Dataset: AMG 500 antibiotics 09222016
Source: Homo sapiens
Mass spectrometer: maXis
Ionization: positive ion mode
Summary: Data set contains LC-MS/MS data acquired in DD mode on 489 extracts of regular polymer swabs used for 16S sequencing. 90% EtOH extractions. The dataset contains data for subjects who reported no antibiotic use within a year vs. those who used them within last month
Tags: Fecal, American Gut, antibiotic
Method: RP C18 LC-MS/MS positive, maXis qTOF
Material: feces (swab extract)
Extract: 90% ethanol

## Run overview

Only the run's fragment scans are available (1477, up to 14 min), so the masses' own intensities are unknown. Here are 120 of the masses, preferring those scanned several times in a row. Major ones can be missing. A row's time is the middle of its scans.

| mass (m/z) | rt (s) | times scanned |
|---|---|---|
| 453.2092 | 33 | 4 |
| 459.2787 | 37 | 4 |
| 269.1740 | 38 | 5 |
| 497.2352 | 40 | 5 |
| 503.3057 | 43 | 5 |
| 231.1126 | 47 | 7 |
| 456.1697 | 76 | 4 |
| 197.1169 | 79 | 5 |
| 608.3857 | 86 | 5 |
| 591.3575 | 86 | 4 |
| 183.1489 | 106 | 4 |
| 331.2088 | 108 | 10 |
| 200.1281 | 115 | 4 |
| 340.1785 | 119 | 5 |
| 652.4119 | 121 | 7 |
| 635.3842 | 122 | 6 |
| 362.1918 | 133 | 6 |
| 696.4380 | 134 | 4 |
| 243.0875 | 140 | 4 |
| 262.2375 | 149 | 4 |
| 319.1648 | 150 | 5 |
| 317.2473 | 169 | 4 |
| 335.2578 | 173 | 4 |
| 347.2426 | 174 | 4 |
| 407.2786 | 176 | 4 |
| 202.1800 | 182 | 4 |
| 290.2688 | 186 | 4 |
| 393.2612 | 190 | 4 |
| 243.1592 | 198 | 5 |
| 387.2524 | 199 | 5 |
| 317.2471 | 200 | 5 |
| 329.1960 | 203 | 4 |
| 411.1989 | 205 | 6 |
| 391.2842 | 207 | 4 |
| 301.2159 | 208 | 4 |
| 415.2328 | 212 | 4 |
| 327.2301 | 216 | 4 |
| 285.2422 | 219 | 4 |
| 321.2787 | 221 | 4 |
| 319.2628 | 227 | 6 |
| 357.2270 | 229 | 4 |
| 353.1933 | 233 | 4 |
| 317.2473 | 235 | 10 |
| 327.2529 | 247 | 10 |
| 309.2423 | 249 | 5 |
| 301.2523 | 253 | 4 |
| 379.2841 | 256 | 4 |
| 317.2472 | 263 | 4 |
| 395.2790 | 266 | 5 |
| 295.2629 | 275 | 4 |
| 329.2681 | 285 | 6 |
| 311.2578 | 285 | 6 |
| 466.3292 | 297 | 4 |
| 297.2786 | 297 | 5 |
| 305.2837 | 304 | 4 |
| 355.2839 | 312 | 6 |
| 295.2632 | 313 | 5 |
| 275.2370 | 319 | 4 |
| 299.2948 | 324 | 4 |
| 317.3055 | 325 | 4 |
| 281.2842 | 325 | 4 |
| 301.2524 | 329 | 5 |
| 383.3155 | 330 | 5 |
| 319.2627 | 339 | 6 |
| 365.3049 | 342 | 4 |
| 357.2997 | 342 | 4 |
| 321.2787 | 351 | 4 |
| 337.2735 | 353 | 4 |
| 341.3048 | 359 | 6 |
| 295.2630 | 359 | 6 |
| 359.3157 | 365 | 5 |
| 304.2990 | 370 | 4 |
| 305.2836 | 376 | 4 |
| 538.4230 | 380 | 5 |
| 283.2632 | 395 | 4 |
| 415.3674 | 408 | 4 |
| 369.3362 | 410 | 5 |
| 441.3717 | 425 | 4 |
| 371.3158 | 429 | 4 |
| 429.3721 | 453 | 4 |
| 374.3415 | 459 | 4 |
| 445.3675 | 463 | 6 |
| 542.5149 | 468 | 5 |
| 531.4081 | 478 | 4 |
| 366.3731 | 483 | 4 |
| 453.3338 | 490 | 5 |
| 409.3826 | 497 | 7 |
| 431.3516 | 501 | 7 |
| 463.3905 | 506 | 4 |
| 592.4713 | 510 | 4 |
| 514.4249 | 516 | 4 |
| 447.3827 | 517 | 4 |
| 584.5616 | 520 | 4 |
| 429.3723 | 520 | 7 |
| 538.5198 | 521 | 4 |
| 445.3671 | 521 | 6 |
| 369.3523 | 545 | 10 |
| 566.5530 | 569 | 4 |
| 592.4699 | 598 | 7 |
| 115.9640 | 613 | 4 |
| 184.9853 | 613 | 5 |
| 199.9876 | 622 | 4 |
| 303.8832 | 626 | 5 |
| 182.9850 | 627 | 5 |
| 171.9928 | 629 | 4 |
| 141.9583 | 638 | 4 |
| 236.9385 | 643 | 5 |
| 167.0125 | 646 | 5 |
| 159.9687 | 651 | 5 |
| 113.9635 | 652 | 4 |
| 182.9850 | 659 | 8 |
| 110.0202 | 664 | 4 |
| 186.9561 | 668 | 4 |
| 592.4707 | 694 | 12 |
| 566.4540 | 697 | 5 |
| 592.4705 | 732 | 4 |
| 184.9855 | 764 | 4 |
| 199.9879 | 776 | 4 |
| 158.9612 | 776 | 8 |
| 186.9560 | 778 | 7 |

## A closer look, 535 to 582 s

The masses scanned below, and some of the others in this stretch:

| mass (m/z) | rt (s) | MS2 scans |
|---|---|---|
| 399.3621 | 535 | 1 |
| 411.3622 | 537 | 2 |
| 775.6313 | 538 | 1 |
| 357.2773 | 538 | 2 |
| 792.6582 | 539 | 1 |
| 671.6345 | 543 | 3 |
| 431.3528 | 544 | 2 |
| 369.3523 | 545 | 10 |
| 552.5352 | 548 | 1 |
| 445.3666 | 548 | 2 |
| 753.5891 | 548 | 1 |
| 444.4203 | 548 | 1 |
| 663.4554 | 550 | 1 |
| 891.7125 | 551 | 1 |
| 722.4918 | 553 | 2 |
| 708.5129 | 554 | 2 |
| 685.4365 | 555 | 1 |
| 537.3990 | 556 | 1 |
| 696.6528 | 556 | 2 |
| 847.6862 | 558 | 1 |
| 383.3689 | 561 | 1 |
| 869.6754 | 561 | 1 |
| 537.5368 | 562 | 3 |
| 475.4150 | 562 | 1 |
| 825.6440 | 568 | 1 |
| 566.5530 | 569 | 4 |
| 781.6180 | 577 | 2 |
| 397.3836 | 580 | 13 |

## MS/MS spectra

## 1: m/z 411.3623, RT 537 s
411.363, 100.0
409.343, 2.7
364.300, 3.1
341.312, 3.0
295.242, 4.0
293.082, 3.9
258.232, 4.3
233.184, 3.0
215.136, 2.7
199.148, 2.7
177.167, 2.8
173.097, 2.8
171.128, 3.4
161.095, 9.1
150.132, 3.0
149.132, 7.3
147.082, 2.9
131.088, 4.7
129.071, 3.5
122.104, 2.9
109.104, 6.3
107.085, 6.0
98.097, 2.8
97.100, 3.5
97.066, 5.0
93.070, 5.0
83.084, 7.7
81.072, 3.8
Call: Tentative composition C29H47O+. This scan alone may not settle the call.

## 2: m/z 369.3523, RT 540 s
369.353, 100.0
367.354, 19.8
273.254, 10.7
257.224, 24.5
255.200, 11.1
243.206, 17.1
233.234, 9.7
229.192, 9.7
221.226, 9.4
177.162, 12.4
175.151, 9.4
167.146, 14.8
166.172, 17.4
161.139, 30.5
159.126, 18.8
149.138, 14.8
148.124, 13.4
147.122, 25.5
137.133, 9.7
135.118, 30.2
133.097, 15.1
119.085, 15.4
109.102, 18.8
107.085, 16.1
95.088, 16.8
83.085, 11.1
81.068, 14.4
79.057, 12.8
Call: Tentative composition C27H45+. Some main peaks are unassigned, so the spectrum may be mixed.

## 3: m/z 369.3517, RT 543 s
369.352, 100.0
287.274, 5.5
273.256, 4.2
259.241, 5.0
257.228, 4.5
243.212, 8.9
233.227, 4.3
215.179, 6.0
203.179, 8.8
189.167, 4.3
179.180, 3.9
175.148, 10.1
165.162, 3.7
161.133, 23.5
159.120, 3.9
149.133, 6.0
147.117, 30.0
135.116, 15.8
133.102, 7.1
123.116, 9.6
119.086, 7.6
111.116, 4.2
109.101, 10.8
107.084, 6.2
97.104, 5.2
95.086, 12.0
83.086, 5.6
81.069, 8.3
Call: Tentatively 5-beta-cholestan-3-beta,6-beta-diol, CC(C)CCCC(C)C1CCC2C3CC(O)C4CC(O)CCC4(C)C3CCC12C or a related isomer (C27H48O2, [M+H-2H2O]+). Likely class: Steroids and steroid derivatives.
Annotated peaks:
- 81.069: C6H9+
- 83.086: C6H11+
- 109.101: C8H13+
- 111.116: C8H15+
- 123.116: C9H15+
- 135.116: C10H15+
- 147.117: C11H15+
- 149.133: C11H17+
- 175.148: C13H19+ (C14H26 lost)
- 179.180: C13H23+ (C14H22 lost)
- 203.179: C15H23+ (C12H22 lost)
- 215.179: C16H23+ (C11H22 lost)
- 233.227: C17H29+ (C10H16 lost)
- 259.241: C19H31+ (C8H14 lost)
- 273.256: C20H33+ (C7H12 lost)
- 287.274: C21H35+ (C6H10 lost)
- 369.352: C27H45+ precursor

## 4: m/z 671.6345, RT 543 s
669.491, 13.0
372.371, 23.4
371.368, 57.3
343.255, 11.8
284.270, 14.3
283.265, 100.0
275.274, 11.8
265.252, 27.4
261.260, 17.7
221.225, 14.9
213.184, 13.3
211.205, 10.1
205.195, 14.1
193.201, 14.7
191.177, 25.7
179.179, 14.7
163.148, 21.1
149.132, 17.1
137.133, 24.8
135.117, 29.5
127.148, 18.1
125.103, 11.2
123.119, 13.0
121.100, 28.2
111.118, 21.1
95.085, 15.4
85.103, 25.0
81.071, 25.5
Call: Tentative composition C45H83O3+. This scan alone may not settle the call.

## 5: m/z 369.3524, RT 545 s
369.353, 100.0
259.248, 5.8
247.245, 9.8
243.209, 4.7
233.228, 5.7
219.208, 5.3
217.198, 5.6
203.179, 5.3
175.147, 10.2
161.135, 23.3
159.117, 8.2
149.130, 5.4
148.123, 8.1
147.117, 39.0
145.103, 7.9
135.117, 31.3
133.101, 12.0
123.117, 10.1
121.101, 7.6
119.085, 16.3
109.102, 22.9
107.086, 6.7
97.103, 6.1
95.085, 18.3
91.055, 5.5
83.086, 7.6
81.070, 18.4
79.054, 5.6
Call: By mass alone: 159.117 C12H15+, 147.117 C11H15+, 135.117 C10H15+, 133.101 C10H13+, 123.117 C9H15+, 121.101 C9H13+, 119.085 C9H11+, 107.086 C8H11+, 95.085 C7H11+, 91.055 C7H7+, 83.086 C6H11+, 81.070 C6H9+, 79.054 C6H7+.

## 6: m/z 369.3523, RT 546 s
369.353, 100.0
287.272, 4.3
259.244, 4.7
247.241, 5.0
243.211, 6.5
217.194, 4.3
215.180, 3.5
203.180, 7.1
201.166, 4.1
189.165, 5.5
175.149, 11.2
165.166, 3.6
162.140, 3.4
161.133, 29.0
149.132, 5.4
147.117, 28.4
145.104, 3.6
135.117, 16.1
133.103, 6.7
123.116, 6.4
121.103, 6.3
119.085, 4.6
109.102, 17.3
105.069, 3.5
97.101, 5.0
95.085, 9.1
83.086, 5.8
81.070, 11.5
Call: The ion is C27H45+. Likely class: Steroids and steroid derivatives.
Annotated peaks:
- 81.070: C6H9+
- 83.086: C6H11+
- 95.085: C7H11+
- 97.101: C7H13+
- 109.102: C8H13+
- 119.085: C9H11+
- 123.116: C9H15+
- 135.117: C10H15+
- 147.117: C11H15+
- 149.132: C11H17+
- 161.133: C12H17+
- 162.140: C12H18+•
- 175.149: C13H19+ (C14H26 lost)
- 215.180: C16H23+ (C11H22 lost)
- 217.194: C16H25+ (C11H20 lost)
- 243.211: C18H27+ (C9H18 lost)
- 247.241: C18H31+ (C9H14 lost)
- 287.272: C21H35+ (C6H10 lost)
- 369.353: C27H45+ precursor

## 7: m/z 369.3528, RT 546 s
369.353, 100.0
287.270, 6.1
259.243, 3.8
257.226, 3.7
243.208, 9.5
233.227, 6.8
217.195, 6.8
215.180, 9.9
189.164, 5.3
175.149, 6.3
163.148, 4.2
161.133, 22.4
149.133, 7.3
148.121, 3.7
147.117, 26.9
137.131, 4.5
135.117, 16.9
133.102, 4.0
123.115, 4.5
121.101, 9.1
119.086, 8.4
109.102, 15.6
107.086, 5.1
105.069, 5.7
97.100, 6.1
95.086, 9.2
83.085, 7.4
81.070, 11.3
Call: Tentatively Cholesterol, CC(C)CCCC(C)C1CCC2C3CC=C4CC(O)CCC4(C)C3CCC12C (C27H46O, [M+H-H2O]+).
Annotated peaks:
- 81.070: C6H9+
- 83.085: C6H11+
- 95.086: C7H11+
- 97.100: C7H13+
- 107.086: C8H11+
- 109.102: C8H13+
- 119.086: C9H11+
- 121.101: C9H13+
- 135.117: C10H15+
- 147.117: C11H15+
- 163.148: C12H19+
- 175.149: C13H19+ (C14H26 lost)
- 189.164: C14H21+ (C13H24 lost)
- 217.195: C16H25+ (C11H20 lost)
- 233.227: C17H29+ (C10H16 lost)
- 257.226: C19H29+ (C8H16 lost)
- 369.353: C27H45+ precursor
Structure candidates for C27H46O [M+H-H2O]+, most likely first:
- Cholesterol, CC(C)CCCC(C)C1CCC2C3CC=C4CC(O)CCC4(C)C3CCC12C: 0.60
- other: 0.40

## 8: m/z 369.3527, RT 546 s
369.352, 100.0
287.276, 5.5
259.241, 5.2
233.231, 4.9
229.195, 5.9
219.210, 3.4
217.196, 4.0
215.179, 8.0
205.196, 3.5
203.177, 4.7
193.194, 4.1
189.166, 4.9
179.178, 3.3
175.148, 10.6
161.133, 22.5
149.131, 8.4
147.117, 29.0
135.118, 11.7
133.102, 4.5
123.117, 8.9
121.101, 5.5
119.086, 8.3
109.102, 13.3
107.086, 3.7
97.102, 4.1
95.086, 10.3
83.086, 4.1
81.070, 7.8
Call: The ion is C27H45+.
Annotated peaks:
- 81.070: C6H9+
- 83.086: C6H11+
- 95.086: C7H11+
- 97.102: C7H13+
- 107.086: C8H11+
- 109.102: C8H13+
- 119.086: C9H11+
- 121.101: C9H13+
- 123.117: C9H15+
- 133.102: C10H13+
- 135.118: C10H15+
- 147.117: C11H15+
- 161.133: C12H17+
- 175.148: C13H19+ (C14H26 lost)
- 179.178: C13H23+ (C14H22 lost)
- 193.194: C14H25+ (C13H20 lost)
- 205.196: C15H25+ (C12H20 lost)
- 215.179: C16H23+ (C11H22 lost)
- 219.210: C16H27+ (C11H18 lost)
- 229.195: C17H25+ (C10H20 lost)
- 259.241: C19H31+ (C8H14 lost)
- 369.352: C27H45+ precursor

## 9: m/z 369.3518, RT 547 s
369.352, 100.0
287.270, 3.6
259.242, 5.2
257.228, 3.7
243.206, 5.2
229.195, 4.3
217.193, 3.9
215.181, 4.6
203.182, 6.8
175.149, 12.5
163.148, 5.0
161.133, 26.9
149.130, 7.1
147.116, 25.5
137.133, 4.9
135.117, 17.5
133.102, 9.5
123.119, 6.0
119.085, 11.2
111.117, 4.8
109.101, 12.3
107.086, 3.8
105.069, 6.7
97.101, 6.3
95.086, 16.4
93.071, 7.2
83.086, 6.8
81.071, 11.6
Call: The ion is C27H45+.
Annotated peaks:
- 93.071: C7H9+
- 95.086: C7H11+
- 97.101: C7H13+
- 105.069: C8H9+
- 107.086: C8H11+
- 109.101: C8H13+
- 111.117: C8H15+
- 119.085: C9H11+
- 135.117: C10H15+
- 137.133: C10H17+
- 147.116: C11H15+
- 161.133: C12H17+
- 163.148: C12H19+
- 175.149: C13H19+ (C14H26 lost)
- 229.195: C17H25+ (C10H20 lost)
- 259.242: C19H31+ (C8H14 lost)
- 369.352: C27H45+ precursor

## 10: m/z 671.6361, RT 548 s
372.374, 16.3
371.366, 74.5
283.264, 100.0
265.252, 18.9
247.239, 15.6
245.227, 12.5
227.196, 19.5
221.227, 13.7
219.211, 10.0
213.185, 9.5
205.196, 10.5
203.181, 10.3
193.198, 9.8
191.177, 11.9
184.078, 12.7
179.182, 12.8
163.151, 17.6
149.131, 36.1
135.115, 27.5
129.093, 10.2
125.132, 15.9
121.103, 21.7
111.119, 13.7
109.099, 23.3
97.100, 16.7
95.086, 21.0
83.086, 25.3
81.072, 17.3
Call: By mass alone: 125.132 C9H17+, 97.100 C7H13+, 83.086 C6H11+.

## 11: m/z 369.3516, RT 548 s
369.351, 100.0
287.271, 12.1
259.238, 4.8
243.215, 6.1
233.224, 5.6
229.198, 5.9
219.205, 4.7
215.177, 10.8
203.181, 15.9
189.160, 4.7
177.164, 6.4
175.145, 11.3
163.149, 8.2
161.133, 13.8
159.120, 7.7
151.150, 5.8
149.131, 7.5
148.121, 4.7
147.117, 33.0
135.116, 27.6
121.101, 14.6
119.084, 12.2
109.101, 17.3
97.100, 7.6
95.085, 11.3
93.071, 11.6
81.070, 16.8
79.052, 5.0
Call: The ion is C27H45+. This scan alone may not settle the call.
Annotated peaks:
- 81.070: C6H9+
- 95.085: C7H11+
- 97.100: C7H13+
- 109.101: C8H13+
- 119.084: C9H11+
- 121.101: C9H13+
- 135.116: C10H15+
- 147.117: C11H15+
- 161.133: C12H17+
- 177.164: C13H21+ (C14H24 lost)
- 369.351: C27H45+ precursor

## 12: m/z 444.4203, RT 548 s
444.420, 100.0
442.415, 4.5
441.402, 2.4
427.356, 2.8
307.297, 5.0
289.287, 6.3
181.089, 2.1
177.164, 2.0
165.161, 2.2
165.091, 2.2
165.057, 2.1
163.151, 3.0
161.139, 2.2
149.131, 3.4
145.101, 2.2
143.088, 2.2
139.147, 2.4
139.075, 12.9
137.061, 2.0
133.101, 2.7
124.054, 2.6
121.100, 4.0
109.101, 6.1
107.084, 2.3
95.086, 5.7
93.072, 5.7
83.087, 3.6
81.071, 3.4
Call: By mass alone: 161.139 C6H17N4O+, 145.101 C11H13+, 133.101 C10H13+, 109.101 C8H13+, 107.084 C8H11+, 95.086 C7H11+.

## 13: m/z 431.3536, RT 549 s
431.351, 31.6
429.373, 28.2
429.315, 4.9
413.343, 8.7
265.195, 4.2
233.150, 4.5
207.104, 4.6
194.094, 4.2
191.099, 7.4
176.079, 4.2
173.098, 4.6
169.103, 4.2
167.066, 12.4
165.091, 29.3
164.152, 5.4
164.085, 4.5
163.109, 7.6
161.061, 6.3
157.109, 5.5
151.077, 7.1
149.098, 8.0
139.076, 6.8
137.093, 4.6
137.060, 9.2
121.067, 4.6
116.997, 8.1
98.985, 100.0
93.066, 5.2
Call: Tentative composition C28H47O3+. This scan alone may not settle the call. Some main peaks are unassigned, so the spectrum may be mixed.

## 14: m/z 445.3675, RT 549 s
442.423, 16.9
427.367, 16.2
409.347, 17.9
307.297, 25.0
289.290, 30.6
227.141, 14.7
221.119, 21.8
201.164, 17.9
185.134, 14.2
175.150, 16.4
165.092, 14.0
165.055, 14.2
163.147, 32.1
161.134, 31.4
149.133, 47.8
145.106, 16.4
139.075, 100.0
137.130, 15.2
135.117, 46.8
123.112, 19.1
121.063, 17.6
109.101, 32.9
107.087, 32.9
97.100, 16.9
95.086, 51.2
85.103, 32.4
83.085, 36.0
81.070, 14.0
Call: The ion is C29H49O3+.
Annotated peaks:
- 81.070: C6H9+
- 83.085: C6H11+
- 95.086: C7H11+
- 97.100: C7H13+
- 109.101: C8H13+
- 135.117: C10H15+
- 139.075: C8H11O2+
- 163.147: C12H19+
- 165.092: C10H13O2+
- 201.164: C15H21+
- 289.290: C21H37+ (C8H12O3 lost)
- 307.297: C21H39O+ (C8H10O2 lost)
- 409.347: C29H45O+ (2 H2O lost)

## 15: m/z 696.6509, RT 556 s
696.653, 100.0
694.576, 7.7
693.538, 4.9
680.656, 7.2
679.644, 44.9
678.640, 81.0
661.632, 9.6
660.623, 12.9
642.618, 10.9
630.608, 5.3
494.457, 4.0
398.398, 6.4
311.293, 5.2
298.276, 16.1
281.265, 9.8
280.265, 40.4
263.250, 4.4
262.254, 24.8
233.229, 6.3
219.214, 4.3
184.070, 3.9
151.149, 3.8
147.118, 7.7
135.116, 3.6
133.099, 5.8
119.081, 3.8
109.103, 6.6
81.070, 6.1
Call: Losses from the precursor: H2O to 678.640, 3 H2O to 642.618. By mass alone: 81.070 C6H9+.

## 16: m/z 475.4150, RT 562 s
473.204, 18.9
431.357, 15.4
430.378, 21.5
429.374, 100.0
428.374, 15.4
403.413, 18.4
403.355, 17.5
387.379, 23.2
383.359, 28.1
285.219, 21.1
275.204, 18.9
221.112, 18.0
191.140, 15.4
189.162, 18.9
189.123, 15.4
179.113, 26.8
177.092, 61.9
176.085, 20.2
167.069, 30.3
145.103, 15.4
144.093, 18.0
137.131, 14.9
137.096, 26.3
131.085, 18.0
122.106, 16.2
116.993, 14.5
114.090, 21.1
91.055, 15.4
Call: Tentative composition C31H55O3+. Some main peaks are unassigned, so the spectrum may be mixed.

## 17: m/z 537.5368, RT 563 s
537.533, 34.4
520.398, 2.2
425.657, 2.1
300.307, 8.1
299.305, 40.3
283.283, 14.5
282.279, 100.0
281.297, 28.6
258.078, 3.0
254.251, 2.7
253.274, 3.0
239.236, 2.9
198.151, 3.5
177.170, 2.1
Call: Tentatively N-[2-(hexadecanoylamino)ethyl]hexadecanamide, CCCCCCCCCCCCCCCC(=O)NCCNC(=O)CCCCCCCCCCCCCCC or a related isomer (C34H68N2O2, [M+H]+). This scan alone may not settle the call.
Annotated peaks:
- 282.279: C18H36NO+
- 299.305: C18H39N2O+
- 537.533: C34H69N2O2+ precursor

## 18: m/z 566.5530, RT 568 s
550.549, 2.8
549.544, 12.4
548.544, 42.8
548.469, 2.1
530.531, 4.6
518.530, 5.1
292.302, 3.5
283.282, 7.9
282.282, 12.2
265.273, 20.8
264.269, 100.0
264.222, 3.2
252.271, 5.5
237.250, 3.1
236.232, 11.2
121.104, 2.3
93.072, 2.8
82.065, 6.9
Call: Tentatively the lipid Cer 36:1;O2 (C36H71NO3, [M+H]+). This scan alone may not settle the call.
Annotated peaks:
- 82.065: C5H8N+
- 264.269: C18H34N+
- 518.530: C35H68NO+ (CH4O2 lost)
- 530.531: C36H68NO+ (2 H2O lost)

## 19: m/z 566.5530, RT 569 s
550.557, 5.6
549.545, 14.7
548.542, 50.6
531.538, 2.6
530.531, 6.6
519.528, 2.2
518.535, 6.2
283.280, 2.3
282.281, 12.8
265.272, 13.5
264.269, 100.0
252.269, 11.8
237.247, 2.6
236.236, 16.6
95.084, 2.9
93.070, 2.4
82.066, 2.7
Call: Lipid: Cer 18:1;O2/18:0 (C36H71NO3, [M+H]+).
Annotated peaks:
- 236.236: C16H30N+
- 252.269: C17H34N+
- 264.269: C18H34N+
- 530.531: C36H68NO+ (2 H2O lost)

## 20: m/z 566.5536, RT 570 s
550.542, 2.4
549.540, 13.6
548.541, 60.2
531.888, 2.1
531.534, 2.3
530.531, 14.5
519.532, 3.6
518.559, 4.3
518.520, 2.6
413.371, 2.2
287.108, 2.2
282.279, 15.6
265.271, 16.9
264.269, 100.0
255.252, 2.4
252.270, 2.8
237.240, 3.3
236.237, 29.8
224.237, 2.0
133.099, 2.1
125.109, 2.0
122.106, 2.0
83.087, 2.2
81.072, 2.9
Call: ceramide; Cer 18:1;O2/18:0; C36H71NO3; [M+H]+.
Annotated peaks:
- 236.237: C16H30N+
- 264.269: C18H34N+
- 282.279: C18H36NO+
- 530.531: C36H68NO+ (2 H2O lost)
- 548.541: C36H70NO2+ (H2O lost)

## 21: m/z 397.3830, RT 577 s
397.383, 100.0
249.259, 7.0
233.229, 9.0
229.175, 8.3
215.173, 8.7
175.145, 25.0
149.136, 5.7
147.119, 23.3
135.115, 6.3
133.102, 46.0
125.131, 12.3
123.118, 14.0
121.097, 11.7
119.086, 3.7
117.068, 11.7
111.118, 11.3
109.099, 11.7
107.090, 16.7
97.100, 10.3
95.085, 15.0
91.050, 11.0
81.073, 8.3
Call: Tentative composition C29H49+.

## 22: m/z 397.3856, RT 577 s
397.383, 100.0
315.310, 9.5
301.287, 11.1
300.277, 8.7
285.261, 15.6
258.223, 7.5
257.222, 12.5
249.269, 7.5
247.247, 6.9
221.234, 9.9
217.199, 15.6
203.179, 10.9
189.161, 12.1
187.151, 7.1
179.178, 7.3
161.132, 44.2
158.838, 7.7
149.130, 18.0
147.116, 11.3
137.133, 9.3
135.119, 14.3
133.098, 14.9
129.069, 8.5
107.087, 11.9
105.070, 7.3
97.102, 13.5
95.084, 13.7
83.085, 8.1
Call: By mass alone: 161.132 C12H17+, 147.116 C11H15+, 137.133 C10H17+, 129.069 C10H9+, 105.070 C8H9+, 83.085 C6H11+.

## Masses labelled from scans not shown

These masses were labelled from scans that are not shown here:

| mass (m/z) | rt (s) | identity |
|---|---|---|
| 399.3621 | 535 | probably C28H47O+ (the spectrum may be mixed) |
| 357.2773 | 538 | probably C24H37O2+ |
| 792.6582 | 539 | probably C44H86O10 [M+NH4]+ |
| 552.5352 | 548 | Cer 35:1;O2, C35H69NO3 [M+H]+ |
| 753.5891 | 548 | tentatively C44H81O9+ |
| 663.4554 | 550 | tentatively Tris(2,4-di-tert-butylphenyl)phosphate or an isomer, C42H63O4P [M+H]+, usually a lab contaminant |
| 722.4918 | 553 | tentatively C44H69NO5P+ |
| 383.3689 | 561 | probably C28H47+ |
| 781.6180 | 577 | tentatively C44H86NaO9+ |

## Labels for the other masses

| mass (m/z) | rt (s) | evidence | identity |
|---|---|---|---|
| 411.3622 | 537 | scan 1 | tentatively C29H47O+ |
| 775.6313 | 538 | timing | probably [M+H]+ of the molecule that gives 792.6582 (C44H86O10) |
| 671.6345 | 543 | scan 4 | tentatively C45H83O3+ |
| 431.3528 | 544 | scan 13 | tentatively C28H47O3+ (the spectrum may be mixed) |
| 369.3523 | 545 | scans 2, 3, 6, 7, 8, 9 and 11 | tentatively 5-beta-cholestan-3-beta,6-beta-diol or an isomer, C27H48O2 [M+H-2H2O]+ |
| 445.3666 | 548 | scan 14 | C29H49O3+ |
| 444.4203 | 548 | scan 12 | unknown |
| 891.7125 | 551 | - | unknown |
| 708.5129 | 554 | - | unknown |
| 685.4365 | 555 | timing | probably [M+Na]+ of the molecule that gives 663.4554 (tentatively Tris(2,4-di-tert-butylphenyl)phosphate or an isomer), usually a lab contaminant |
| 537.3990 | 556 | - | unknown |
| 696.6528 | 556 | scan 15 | unknown |
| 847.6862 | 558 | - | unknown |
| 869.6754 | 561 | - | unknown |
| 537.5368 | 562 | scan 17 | tentatively N-[2-(hexadecanoylamino)ethyl]hexadecanamide or an isomer, C34H68N2O2 [M+H]+, usually a lab contaminant |
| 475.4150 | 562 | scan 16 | tentatively C31H55O3+ (the spectrum may be mixed) |
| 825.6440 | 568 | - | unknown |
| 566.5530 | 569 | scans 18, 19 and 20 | Cer 18:1;O2/18:0, C36H71NO3 [M+H]+ |
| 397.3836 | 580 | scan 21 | tentatively C29H49+ |

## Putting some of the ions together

- At 539 s, 2 masses probably come from one molecule, C44H86O10: 792.6582 [M+NH4]+ and 775.6313 [M+H]+.
- At 550 s, 2 masses probably come from one molecule, tentatively Tris(2,4-di-tert-butylphenyl)phosphate or an isomer (C42H63O4P), usually a lab contaminant: 663.4554 [M+H]+ and 685.4365 [M+Na]+.